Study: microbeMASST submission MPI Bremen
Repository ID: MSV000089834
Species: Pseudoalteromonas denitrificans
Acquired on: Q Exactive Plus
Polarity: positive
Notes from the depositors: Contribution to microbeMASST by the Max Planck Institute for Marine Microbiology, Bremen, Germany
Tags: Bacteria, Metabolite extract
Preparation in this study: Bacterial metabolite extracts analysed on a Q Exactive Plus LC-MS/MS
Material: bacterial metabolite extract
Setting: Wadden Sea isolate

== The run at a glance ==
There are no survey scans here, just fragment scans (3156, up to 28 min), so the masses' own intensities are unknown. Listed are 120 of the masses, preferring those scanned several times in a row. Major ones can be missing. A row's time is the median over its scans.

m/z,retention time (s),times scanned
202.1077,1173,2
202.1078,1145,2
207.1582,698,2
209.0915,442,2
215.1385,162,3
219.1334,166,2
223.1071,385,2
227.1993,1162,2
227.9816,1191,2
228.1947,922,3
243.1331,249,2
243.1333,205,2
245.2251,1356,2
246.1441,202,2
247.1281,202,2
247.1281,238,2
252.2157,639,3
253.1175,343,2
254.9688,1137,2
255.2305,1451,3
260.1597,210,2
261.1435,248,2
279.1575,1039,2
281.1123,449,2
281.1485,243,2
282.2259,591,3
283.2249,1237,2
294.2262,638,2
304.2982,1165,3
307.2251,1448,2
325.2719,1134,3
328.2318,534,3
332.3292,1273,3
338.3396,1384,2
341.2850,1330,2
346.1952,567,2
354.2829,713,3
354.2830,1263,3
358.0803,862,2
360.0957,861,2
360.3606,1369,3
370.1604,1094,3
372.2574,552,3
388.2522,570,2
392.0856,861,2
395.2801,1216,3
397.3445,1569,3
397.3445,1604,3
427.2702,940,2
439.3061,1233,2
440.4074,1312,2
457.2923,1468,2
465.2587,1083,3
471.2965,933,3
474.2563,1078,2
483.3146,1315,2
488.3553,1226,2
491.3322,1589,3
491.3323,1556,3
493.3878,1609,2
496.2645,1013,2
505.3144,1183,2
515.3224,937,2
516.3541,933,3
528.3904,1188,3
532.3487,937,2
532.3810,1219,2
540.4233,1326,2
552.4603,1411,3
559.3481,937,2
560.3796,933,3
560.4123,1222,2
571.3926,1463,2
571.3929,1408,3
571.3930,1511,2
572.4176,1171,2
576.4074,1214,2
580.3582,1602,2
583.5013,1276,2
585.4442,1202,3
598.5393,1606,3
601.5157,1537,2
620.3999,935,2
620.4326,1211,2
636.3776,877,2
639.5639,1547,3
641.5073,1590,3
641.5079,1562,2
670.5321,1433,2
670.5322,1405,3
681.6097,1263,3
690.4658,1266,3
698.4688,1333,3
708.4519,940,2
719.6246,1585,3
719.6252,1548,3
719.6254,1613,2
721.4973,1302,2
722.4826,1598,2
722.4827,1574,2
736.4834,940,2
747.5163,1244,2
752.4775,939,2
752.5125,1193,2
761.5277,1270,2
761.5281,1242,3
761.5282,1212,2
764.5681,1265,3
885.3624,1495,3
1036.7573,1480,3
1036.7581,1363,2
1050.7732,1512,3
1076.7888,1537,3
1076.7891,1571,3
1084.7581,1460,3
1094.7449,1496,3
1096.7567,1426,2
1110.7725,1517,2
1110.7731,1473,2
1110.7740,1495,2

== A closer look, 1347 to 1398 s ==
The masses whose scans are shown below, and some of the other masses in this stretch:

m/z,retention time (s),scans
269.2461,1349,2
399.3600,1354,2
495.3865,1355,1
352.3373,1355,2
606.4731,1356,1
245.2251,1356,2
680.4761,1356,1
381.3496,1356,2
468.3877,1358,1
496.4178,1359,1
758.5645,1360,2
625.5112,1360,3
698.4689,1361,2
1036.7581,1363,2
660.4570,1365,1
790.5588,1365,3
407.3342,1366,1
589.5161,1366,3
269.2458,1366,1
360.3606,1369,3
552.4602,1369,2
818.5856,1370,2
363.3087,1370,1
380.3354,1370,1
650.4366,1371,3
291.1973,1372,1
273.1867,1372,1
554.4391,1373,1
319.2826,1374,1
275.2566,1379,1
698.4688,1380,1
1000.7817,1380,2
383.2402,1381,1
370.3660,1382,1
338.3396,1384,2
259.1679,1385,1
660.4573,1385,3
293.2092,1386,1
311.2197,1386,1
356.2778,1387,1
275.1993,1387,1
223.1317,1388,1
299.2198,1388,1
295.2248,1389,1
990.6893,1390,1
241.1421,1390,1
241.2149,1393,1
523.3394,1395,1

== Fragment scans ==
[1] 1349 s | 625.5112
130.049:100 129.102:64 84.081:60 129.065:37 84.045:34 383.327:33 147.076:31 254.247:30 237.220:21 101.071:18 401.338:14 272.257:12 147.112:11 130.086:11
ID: Ion C36H69N2O6+, likely [M+H]+ of C36H68N2O6; structure open. (p = 0.80).
Annotated peaks: m/z 401.338 C22H45N2O4+ | m/z 383.327 C22H43N2O3+ | m/z 272.257 C16H34NO2+ | m/z 254.247 C16H32NO+ | m/z 237.220 C16H29O+ | m/z 147.112 C6H15N2O2+ | m/z 147.076 C5H11N2O3+ | m/z 130.086 C6H12NO2+ | m/z 130.049 C5H8NO3+ | m/z 129.102 C6H13N2O+ | m/z 129.065 C5H9N2O2+ | m/z 101.071 C4H9N2O+ | m/z 84.081 C5H10N+ | m/z 84.045 C4H6NO+

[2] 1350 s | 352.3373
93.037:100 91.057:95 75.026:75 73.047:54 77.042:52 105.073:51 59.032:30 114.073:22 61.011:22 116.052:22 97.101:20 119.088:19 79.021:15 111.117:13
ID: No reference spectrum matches. No formula scored well. By mass alone: 111.117 C8H15+, 97.101 C7H13+.

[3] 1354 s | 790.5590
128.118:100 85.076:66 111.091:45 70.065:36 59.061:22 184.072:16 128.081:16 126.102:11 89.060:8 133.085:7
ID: Tentative composition C42H81NO10P+. This scan alone may not settle the call. Much of the strong signal is not assigned to this ion.

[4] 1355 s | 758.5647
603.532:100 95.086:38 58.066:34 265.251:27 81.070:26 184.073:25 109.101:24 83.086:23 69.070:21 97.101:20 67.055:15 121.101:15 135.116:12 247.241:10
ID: Ion C42H81NO8P+, likely [M+H]+ of C42H80NO8P; structure open. (p = 0.98). Class: Glycerophospholipids.
Annotated peaks: m/z 603.532 C39H71O4+ | m/z 265.251 C18H33O+ | m/z 247.241 C18H31+ | m/z 184.073 C5H15NO4P+ | m/z 135.116 C10H15+ | m/z 121.101 C9H13+ | m/z 109.101 C8H13+ | m/z 97.101 C7H13+ | m/z 95.086 C7H11+ | m/z 83.086 C6H11+ | m/z 81.070 C6H9+ | m/z 69.070 C5H9+ | m/z 67.055 C5H7+ | m/z 58.066 C3H8N+

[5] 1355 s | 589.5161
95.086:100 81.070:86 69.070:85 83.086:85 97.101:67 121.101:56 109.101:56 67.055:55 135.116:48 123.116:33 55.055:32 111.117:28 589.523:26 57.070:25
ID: Ion C38H69O4+, likely [M+H-H2O]+ of C38H70O5; structure open. (p = 0.88). Class: Glycerolipids.
Annotated peaks: m/z 589.523 C38H69O4+ (precursor) | m/z 135.116 C10H15+ | m/z 123.116 C9H15+ | m/z 121.101 C9H13+ | m/z 111.117 C8H15+ | m/z 109.101 C8H13+ | m/z 97.101 C7H13+ | m/z 95.086 C7H11+ | m/z 83.086 C6H11+ | m/z 81.070 C6H9+ | m/z 69.070 C5H9+ | m/z 67.055 C5H7+ | m/z 57.070 C4H9+ | m/z 55.055 C4H7+

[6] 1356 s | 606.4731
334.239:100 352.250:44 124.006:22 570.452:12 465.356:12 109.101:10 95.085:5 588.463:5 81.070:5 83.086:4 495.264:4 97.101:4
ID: Ion C33H68NO6S+, likely [M+H]+ of C33H67NO6S; structure open. (p = 0.85). Class: Fatty Acyls.
Annotated peaks: m/z 588.463 C33H66NO5S+ | m/z 570.452 C33H64NO4S+ | m/z 352.250 C17H38NO4S+ | m/z 334.239 C17H36NO3S+ | m/z 124.006 C2H6NO3S+ | m/z 109.101 C8H13+ | m/z 97.101 C7H13+ | m/z 95.085 C7H11+ | m/z 83.086 C6H11+ | m/z 81.070 C6H9+
Ranked candidates for C33H67NO6S [M+H]+: CC(C)CCCCCCCCCCCC(O)C(=O)NC(CS(=O)(=O)O)C(O)CCCCCCCCCCCC(C)C (in silico) 7% | CCCCCCCCCCCCCCC(O)C(=O)NC(CS(=O)(=O)O)C(O)CCCCCCCCCCCCCC 4% | none of these 89%

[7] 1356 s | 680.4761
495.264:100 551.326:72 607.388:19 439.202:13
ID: Tentatively Tris(2,4-di-tert-butylphenyl)phosphate, CC(C)(C)c1ccc(OP(=O)(Oc2ccc(C(C)(C)C)cc2C(C)(C)C)Oc2ccc(C(C)(C)C)cc2C(C)(C)C)c(C(C)(C)C)c1 (C42H63O4P, [M+NH4]+). (p = 0.63). Class: Organic phosphoric acids and derivatives.
Annotated peaks: m/z 607.388 C38H56O4P+ | m/z 551.326 C34H48O4P+ | m/z 495.264 C30H40O4P+ | m/z 439.202 C26H32O4P+
Ranked candidates for C42H63O4P [M+NH4]+: Tris(2,4-di-tert-butylphenyl)phosphate, CC(C)(C)c1ccc(OP(=O)(Oc2ccc(C(C)(C)C)cc2C(C)(C)C)Oc2ccc(C(C)(C)C)cc2C(C)(C)C)c(C(C)(C)C)c1 63% | none of these 37%

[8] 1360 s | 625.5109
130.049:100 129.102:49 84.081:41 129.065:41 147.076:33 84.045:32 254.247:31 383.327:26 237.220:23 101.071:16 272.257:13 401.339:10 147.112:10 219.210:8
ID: Ion C36H69N2O6+, likely [M+H]+ of C36H68N2O6; structure open. (p = 0.79).
Annotated peaks: m/z 383.327 C22H43N2O3+ | m/z 272.257 C16H34NO2+ | m/z 254.247 C16H32NO+ | m/z 237.220 C16H29O+ | m/z 219.210 C16H27+ | m/z 147.112 C6H15N2O2+ | m/z 147.076 C5H11N2O3+ | m/z 130.049 C5H8NO3+ | m/z 129.102 C6H13N2O+ | m/z 129.065 C5H9N2O2+ | m/z 101.071 C4H9N2O+ | m/z 84.081 C5H10N+ | m/z 84.045 C4H6NO+

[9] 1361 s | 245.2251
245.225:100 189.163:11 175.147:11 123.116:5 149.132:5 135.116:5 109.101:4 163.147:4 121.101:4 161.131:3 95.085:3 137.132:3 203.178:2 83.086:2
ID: Composition C18H29+; not identified further. (p = 0.99).
Annotated peaks: m/z 245.225 C18H29+ (precursor) | m/z 189.163 C14H21+ | m/z 175.147 C13H19+ | m/z 163.147 C12H19+ | m/z 161.131 C12H17+ | m/z 149.132 C11H17+ | m/z 137.132 C10H17+ | m/z 135.116 C10H15+ | m/z 123.116 C9H15+ | m/z 121.101 C9H13+ | m/z 109.101 C8H13+ | m/z 95.085 C7H11+ | m/z 83.086 C6H11+

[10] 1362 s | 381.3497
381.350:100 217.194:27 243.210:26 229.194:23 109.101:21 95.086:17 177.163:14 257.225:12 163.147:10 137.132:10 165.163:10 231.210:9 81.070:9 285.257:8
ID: Composition C28H45+; not identified further. (p = 0.98). Class: Steroids and steroid derivatives.
Annotated peaks: m/z 381.350 C28H45+ (precursor) | m/z 285.257 C21H33+ | m/z 257.225 C19H29+ | m/z 243.210 C18H27+ | m/z 231.210 C17H27+ | m/z 229.194 C17H25+ | m/z 217.194 C16H25+ | m/z 177.163 C13H21+ | m/z 165.163 C12H21+ | m/z 163.147 C12H19+ | m/z 137.132 C10H17+ | m/z 109.101 C8H13+ | m/z 95.086 C7H11+ | m/z 81.070 C6H9+

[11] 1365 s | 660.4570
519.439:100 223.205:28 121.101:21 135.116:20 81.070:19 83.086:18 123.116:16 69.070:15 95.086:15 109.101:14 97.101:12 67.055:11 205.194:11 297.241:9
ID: Composition C35H67NO8P+; not identified further. (p = 0.99). Class: Glycerophospholipids.
Annotated peaks: m/z 519.439 C33H59O4+ | m/z 297.241 C18H33O3+ | m/z 223.205 C15H27O+ | m/z 205.194 C15H25+ | m/z 135.116 C10H15+ | m/z 123.116 C9H15+ | m/z 121.101 C9H13+ | m/z 109.101 C8H13+ | m/z 97.101 C7H13+ | m/z 95.086 C7H11+ | m/z 83.086 C6H11+ | m/z 81.070 C6H9+ | m/z 69.070 C5H9+ | m/z 67.055 C5H7+

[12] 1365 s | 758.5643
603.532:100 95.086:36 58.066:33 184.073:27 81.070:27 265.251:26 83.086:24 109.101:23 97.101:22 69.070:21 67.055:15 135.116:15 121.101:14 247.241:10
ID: Ion C42H81NO8P+, likely [M+H]+ of C42H80NO8P; structure open. (p = 0.98). Class: Glycerophospholipids.
Annotated peaks: m/z 603.532 C39H71O4+ | m/z 265.251 C18H33O+ | m/z 247.241 C18H31+ | m/z 184.073 C5H15NO4P+ | m/z 135.116 C10H15+ | m/z 121.101 C9H13+ | m/z 109.101 C8H13+ | m/z 97.101 C7H13+ | m/z 95.086 C7H11+ | m/z 83.086 C6H11+ | m/z 81.070 C6H9+ | m/z 69.070 C5H9+ | m/z 67.055 C5H7+ | m/z 58.066 C3H8N+

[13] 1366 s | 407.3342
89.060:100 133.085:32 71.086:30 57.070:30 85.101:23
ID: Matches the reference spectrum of Laureth-5. Formula C22H46O6, ion [M+H]+, structure CCCCCCCCCCCCOCCOCCOCCOCCOCCO. Branching and double-bond position are not determined by this spectrum. Belongs to Organic oxygen compounds / Organooxygen compounds.
Annotated peaks: m/z 85.101 C6H13+ | m/z 71.086 C5H11+ | m/z 57.070 C4H9+

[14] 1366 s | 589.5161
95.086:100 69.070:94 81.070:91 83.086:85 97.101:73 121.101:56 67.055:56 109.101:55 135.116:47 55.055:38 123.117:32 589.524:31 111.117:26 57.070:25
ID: Ion C38H69O4+, likely [M+H-H2O]+ of C38H70O5; structure open. (p = 0.88). Class: Glycerolipids.
Annotated peaks: m/z 589.524 C38H69O4+ (precursor) | m/z 135.116 C10H15+ | m/z 123.117 C9H15+ | m/z 121.101 C9H13+ | m/z 111.117 C8H15+ | m/z 109.101 C8H13+ | m/z 97.101 C7H13+ | m/z 95.086 C7H11+ | m/z 83.086 C6H11+ | m/z 81.070 C6H9+ | m/z 69.070 C5H9+ | m/z 67.055 C5H7+ | m/z 57.070 C4H9+ | m/z 55.055 C4H7+

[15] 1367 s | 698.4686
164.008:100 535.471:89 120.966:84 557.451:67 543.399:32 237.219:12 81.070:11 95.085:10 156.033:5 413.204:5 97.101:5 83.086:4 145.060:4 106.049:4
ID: Ion C36H70NNaO8P+, likely [M+Na]+ of C36H70NO8P; structure open. (p = 0.98). Class: Glycerophospholipids.
Annotated peaks: m/z 557.451 C34H62NaO4+ | m/z 413.204 C19H35NaO6P+ | m/z 237.219 C14H30NaO+ | m/z 164.008 C2H8NNaO4P+ | m/z 106.049 C3H8NO3+ | m/z 97.101 C7H13+ | m/z 95.085 C7H11+ | m/z 83.086 C6H11+ | m/z 81.070 C6H9+

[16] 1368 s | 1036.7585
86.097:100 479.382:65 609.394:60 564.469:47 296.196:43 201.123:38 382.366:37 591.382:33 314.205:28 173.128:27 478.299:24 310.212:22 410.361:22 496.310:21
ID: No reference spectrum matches. No formula scored well. By mass alone: 86.097 C5H12N+.

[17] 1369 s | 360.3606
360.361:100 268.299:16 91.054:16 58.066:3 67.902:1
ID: Composition C25H46N+; not identified further. (p = 1.00). Class: Benzene and substituted derivatives.
Annotated peaks: m/z 360.361 C25H46N+ (precursor) | m/z 268.299 C18H38N+ | m/z 91.054 C7H7+ | m/z 58.066 C3H8N+

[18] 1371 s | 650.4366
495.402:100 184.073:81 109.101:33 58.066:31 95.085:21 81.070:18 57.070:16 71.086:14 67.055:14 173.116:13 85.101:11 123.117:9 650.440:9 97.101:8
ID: [M+H]+ of C33H64NO9P; a weak lead is CCCCCCCCCCCCCCCC(=O)OC(COC(=O)CCCCC)COP(=O)(O)OCCNC(=O)CCCCC or something close to it. (p = 0.51). Class: Glycerophospholipids.
Annotated peaks: m/z 650.440 C33H65NO9P+ (precursor) | m/z 495.402 C30H55O5+ | m/z 184.073 C5H15NO4P+ | m/z 173.116 C9H17O3+ | m/z 123.117 C9H15+ | m/z 109.101 C8H13+ | m/z 97.101 C7H13+ | m/z 95.085 C7H11+ | m/z 85.101 C6H13+ | m/z 81.070 C6H9+ | m/z 71.086 C5H11+ | m/z 67.055 C5H7+ | m/z 58.066 C3H8N+ | m/z 57.070 C4H9+

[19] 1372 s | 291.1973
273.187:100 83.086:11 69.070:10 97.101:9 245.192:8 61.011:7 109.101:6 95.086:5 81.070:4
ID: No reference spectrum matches. Tentative formulas, best first: C15H31O3S+, score 0.80. Top candidate: [M+H]+ of C15H30O3S. Assuming C15H31O3S+: assigned product ions: 273.187 C15H29O2S+, 245.192 C14H29OS+, 109.101 C8H13+, 97.101 C7H13+, 95.086 C7H11+, 83.086 C6H11+, 81.070 C6H9+, 69.070 C5H9+, 61.011 C2H5S+. Neutral losses: H2O to 273.187.

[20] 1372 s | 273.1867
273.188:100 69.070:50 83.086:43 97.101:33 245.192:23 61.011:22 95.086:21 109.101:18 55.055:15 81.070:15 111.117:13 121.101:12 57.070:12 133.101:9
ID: The ion is best explained as C15H29O2S+.
Annotated peaks: m/z 273.188 C15H29O2S+ (precursor) | m/z 245.192 C14H29OS+ | m/z 133.101 C10H13+ | m/z 121.101 C9H13+ | m/z 111.117 C8H15+ | m/z 109.101 C8H13+ | m/z 97.101 C7H13+ | m/z 95.086 C7H11+ | m/z 83.086 C6H11+ | m/z 81.070 C6H9+ | m/z 69.070 C5H9+ | m/z 61.011 C2H5S+ | m/z 57.070 C4H9+ | m/z 55.055 C4H7+

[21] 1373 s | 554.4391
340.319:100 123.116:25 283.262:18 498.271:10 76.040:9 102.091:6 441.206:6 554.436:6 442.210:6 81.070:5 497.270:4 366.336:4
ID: Composition C32H60NO6+; not identified further. (p = 0.91). Class: Fatty Acyls. This scan alone may not settle the call.
Annotated peaks: m/z 554.436 C32H60NO6+ (precursor) | m/z 366.336 C23H44NO2+ | m/z 340.319 C21H42NO2+ | m/z 283.262 C18H35O2+ | m/z 123.116 C9H15+ | m/z 102.091 C5H12NO+ | m/z 81.070 C6H9+ | m/z 76.040 C2H6NO2+

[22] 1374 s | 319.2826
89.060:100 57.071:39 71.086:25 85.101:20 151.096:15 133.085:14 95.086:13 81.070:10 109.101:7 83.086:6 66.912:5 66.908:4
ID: Triethylene Glycol Monododecyl Ether, C18H38O4, [M+H]+, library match (level 2). SMILES CCCCCCCCCCCCOCCOCCOCCO The spectrum does not place double bonds or branches.
Annotated peaks: m/z 151.096 C6H15O4+ | m/z 85.101 C6H13+ | m/z 71.086 C5H11+ | m/z 57.071 C4H9+

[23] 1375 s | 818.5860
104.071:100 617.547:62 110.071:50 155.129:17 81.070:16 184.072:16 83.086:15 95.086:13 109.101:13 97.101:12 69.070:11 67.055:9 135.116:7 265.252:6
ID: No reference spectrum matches. No formula scored well. By mass alone: 155.129 C7H15N4+, 135.116 C10H15+, 110.071 C5H8N3+, 109.101 C8H13+, 104.071 C4H10NO2+, 97.101 C7H13+, 95.086 C7H11+, 83.086 C6H11+, 81.070 C6H9+, 69.070 C5H9+, 67.055 C5H7+.

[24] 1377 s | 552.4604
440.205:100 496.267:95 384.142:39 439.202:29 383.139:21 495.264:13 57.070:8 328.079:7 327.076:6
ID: Composition C33H62NO5+; not identified further. This scan alone may not settle the call. Much of the strong signal is not assigned to this ion.

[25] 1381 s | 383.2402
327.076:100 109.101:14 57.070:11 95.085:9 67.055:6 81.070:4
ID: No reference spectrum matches. No formula scored well. By mass alone: 109.101 C8H13+, 95.085 C7H11+, 67.055 C5H7+, 57.070 C4H9+.

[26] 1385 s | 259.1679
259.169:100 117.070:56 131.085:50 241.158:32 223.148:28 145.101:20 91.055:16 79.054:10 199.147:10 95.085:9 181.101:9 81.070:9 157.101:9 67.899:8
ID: Composition C17H23O2+; not identified further. (p = 1.00).
Annotated peaks: m/z 259.169 C17H23O2+ (precursor) | m/z 241.158 C17H21O+ | m/z 223.148 C17H19+ | m/z 181.101 C14H13+ | m/z 157.101 C12H13+ | m/z 145.101 C11H13+ | m/z 131.085 C10H11+ | m/z 117.070 C9H9+ | m/z 95.085 C7H11+ | m/z 91.055 C7H7+ | m/z 81.070 C6H9+ | m/z 79.054 C6H7+

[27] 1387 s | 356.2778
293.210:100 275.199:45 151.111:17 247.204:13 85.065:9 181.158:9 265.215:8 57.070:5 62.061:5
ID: Composition C20H38NO4+; not identified further. (p = 0.98).
Annotated peaks: m/z 293.210 C18H29O3+ | m/z 275.199 C18H27O2+ | m/z 265.215 C17H29O2+ | m/z 247.204 C17H27O+ | m/z 181.158 C12H21O+ | m/z 151.111 C10H15O+ | m/z 85.065 C5H9O+ | m/z 62.061 C2H8NO+ | m/z 57.070 C4H9+

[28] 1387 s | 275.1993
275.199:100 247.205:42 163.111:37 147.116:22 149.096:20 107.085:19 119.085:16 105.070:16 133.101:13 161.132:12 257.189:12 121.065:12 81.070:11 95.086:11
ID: Composition C18H27O2+; not identified further. (p = 1.00).
Annotated peaks: m/z 275.199 C18H27O2+ (precursor) | m/z 257.189 C18H25O+ | m/z 247.205 C17H27O+ | m/z 163.111 C11H15O+ | m/z 161.132 C12H17+ | m/z 149.096 C10H13O+ | m/z 147.116 C11H15+ | m/z 133.101 C10H13+ | m/z 121.065 C8H9O+ | m/z 119.085 C9H11+ | m/z 107.085 C8H11+ | m/z 105.070 C8H9+ | m/z 95.086 C7H11+ | m/z 81.070 C6H9+

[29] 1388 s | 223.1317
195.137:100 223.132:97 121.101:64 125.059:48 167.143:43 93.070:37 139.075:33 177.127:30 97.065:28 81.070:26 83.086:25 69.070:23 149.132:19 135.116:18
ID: Composition C13H19O3+; not identified further. (p = 1.00).
Annotated peaks: m/z 223.132 C13H19O3+ (precursor) | m/z 195.137 C12H19O2+ | m/z 177.127 C12H17O+ | m/z 167.143 C11H19O+ | m/z 149.132 C11H17+ | m/z 139.075 C8H11O2+ | m/z 135.116 C10H15+ | m/z 125.059 C7H9O2+ | m/z 121.101 C9H13+ | m/z 97.065 C6H9O+ | m/z 93.070 C7H9+ | m/z 83.086 C6H11+ | m/z 81.070 C6H9+ | m/z 69.070 C5H9+

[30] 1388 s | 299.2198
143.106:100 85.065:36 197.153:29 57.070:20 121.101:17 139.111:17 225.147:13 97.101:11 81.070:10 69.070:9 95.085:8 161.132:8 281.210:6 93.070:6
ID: Tentative composition C17H31O4+. (p = 0.90).
Annotated peaks: m/z 281.210 C17H29O3+ | m/z 225.147 C13H21O3+ | m/z 197.153 C12H21O2+ | m/z 161.132 C12H17+ | m/z 143.106 C8H15O2+ | m/z 139.111 C9H15O+ | m/z 121.101 C9H13+ | m/z 97.101 C7H13+ | m/z 95.085 C7H11+ | m/z 93.070 C7H9+ | m/z 85.065 C5H9O+ | m/z 81.070 C6H9+ | m/z 69.070 C5H9+ | m/z 57.070 C4H9+

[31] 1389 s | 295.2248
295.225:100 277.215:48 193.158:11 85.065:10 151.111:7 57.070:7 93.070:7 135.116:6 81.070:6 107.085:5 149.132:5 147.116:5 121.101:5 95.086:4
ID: Composition C18H31O3+; not identified further. (p = 1.00).
Annotated peaks: m/z 295.225 C18H31O3+ (precursor) | m/z 277.215 C18H29O2+ | m/z 193.158 C13H21O+ | m/z 151.111 C10H15O+ | m/z 149.132 C11H17+ | m/z 147.116 C11H15+ | m/z 135.116 C10H15+ | m/z 121.101 C9H13+ | m/z 107.085 C8H11+ | m/z 95.086 C7H11+ | m/z 93.070 C7H9+ | m/z 85.065 C5H9O+ | m/z 81.070 C6H9+ | m/z 57.070 C4H9+

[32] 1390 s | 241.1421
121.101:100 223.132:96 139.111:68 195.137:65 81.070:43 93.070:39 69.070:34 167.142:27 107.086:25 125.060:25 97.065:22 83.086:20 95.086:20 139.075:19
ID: Ion C13H21O4+, likely [M+H]+ of C13H20O4; structure open. (p = 0.81).
Annotated peaks: m/z 223.132 C13H19O3+ | m/z 195.137 C12H19O2+ | m/z 167.142 C11H19O+ | m/z 139.111 C9H15O+ | m/z 139.075 C8H11O2+ | m/z 125.060 C7H9O2+ | m/z 121.101 C9H13+ | m/z 107.086 C8H11+ | m/z 97.065 C6H9O+ | m/z 95.086 C7H11+ | m/z 93.070 C7H9+ | m/z 83.086 C6H11+ | m/z 81.070 C6H9+ | m/z 69.070 C5H9+

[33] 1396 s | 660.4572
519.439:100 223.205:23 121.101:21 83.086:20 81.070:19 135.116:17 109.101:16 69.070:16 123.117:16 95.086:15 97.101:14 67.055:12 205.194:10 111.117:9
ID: Composition C35H67NO8P+; not identified further. (p = 0.99). Class: Glycerophospholipids.
Annotated peaks: m/z 519.439 C33H59O4+ | m/z 223.205 C15H27O+ | m/z 205.194 C15H25+ | m/z 135.116 C10H15+ | m/z 123.117 C9H15+ | m/z 121.101 C9H13+ | m/z 111.117 C8H15+ | m/z 109.101 C8H13+ | m/z 97.101 C7H13+ | m/z 95.086 C7H11+ | m/z 83.086 C6H11+ | m/z 81.070 C6H9+ | m/z 69.070 C5H9+ | m/z 67.055 C5H7+

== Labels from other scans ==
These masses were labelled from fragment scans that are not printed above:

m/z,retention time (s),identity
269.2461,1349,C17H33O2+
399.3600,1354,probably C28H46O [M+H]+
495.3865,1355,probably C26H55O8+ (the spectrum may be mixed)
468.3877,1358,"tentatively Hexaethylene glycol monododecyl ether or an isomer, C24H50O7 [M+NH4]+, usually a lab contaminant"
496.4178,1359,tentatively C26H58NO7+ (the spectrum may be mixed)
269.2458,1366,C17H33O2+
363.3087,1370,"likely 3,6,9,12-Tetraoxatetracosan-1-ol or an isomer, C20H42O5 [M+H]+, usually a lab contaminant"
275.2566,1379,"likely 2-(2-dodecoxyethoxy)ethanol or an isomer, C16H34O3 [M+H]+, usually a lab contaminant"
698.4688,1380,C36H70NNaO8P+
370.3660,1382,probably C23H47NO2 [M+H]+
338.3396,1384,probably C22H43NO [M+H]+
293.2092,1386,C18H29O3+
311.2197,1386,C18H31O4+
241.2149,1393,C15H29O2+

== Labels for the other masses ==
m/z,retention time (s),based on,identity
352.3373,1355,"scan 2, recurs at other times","no label (perhaps background, or a peak's tail)"
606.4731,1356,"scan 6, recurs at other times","probably C33H67NO6S [M+H]+ (perhaps background, or a peak's tail)"
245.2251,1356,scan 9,C18H29+
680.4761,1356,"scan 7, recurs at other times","tentatively Tris(2,4-di-tert-butylphenyl)phosphate, C42H63O4P [M+NH4]+, usually a lab contaminant (perhaps background, or a peak's tail)"
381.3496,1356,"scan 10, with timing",probably [M+H-H2O]+ of the molecule that gives 399.3600 (C28H46O)
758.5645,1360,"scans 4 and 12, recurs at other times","probably C42H80NO8P [M+H]+ (perhaps background, or a peak's tail)"
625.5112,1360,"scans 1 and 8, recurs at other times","probably C36H68N2O6 [M+H]+ (perhaps background, or a peak's tail)"
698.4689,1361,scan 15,probably C36H70NO8P [M+Na]+
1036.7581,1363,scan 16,no label
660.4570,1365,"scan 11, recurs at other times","C35H67NO8P+ (perhaps background, or a peak's tail)"
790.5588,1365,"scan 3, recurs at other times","tentatively C42H81NO10P+ (the spectrum may be mixed) (perhaps background, or a peak's tail)"
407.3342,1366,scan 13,"putatively Laureth-5 or an isomer, C22H46O6 [M+H]+, usually a lab contaminant"
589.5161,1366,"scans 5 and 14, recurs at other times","probably C38H70O5 [M+H-H2O]+ (perhaps background, or a peak's tail)"
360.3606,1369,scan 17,C25H46N+
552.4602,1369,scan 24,probably C33H62NO5+ (the spectrum may be mixed)
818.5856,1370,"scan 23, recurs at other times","no label (perhaps background, or a peak's tail)"
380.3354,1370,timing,"probably [M+NH4]+ of the molecule that gives 363.3087 (likely 3,6,9,12-Tetraoxatetracosan-1-ol or an isomer), usually a lab contaminant"
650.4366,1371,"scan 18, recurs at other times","tentatively CCCCCCCCCCCCCCCC(=O)OC(COC(=O)CCCCC)COP(=O)(O)OCCNC(=O)CCCCC or an isomer, C33H64NO9P [M+H]+ (perhaps background, or a peak's tail)"
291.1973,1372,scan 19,no label
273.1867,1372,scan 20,C15H29O2S+
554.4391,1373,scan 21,probably C32H60NO6+
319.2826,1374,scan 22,"putatively Triethylene Glycol Monododecyl Ether or an isomer, C18H38O4 [M+H]+, usually a lab contaminant"
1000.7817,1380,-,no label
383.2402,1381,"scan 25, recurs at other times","no label (perhaps background, or a peak's tail)"
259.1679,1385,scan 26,C17H23O2+
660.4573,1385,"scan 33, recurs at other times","C35H67NO8P+ (perhaps background, or a peak's tail)"
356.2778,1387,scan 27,C20H38NO4+
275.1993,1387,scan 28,C18H27O2+
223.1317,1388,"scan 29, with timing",probably [M+H-H2O]+ of the molecule that gives 241.1421 (C13H20O4)
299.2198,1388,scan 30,tentatively C17H31O4+
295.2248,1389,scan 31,C18H31O3+
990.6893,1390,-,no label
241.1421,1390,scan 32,probably C13H20O4 [M+H]+
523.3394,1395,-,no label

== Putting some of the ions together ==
- At 1354 s, 2 masses probably come from one molecule, C28H46O: 399.3600 [M+H]+ and 381.3496 [M+H-H2O]+.
- At 1370 s, 2 masses probably come from one molecule, likely 3,6,9,12-Tetraoxatetracosan-1-ol or an isomer (C20H42O5), usually a lab contaminant: 363.3087 [M+H]+ and 380.3354 [M+NH4]+.
- At 1390 s, 2 masses probably come from one molecule, C13H20O4: 241.1421 [M+H]+ and 223.1317 [M+H-H2O]+.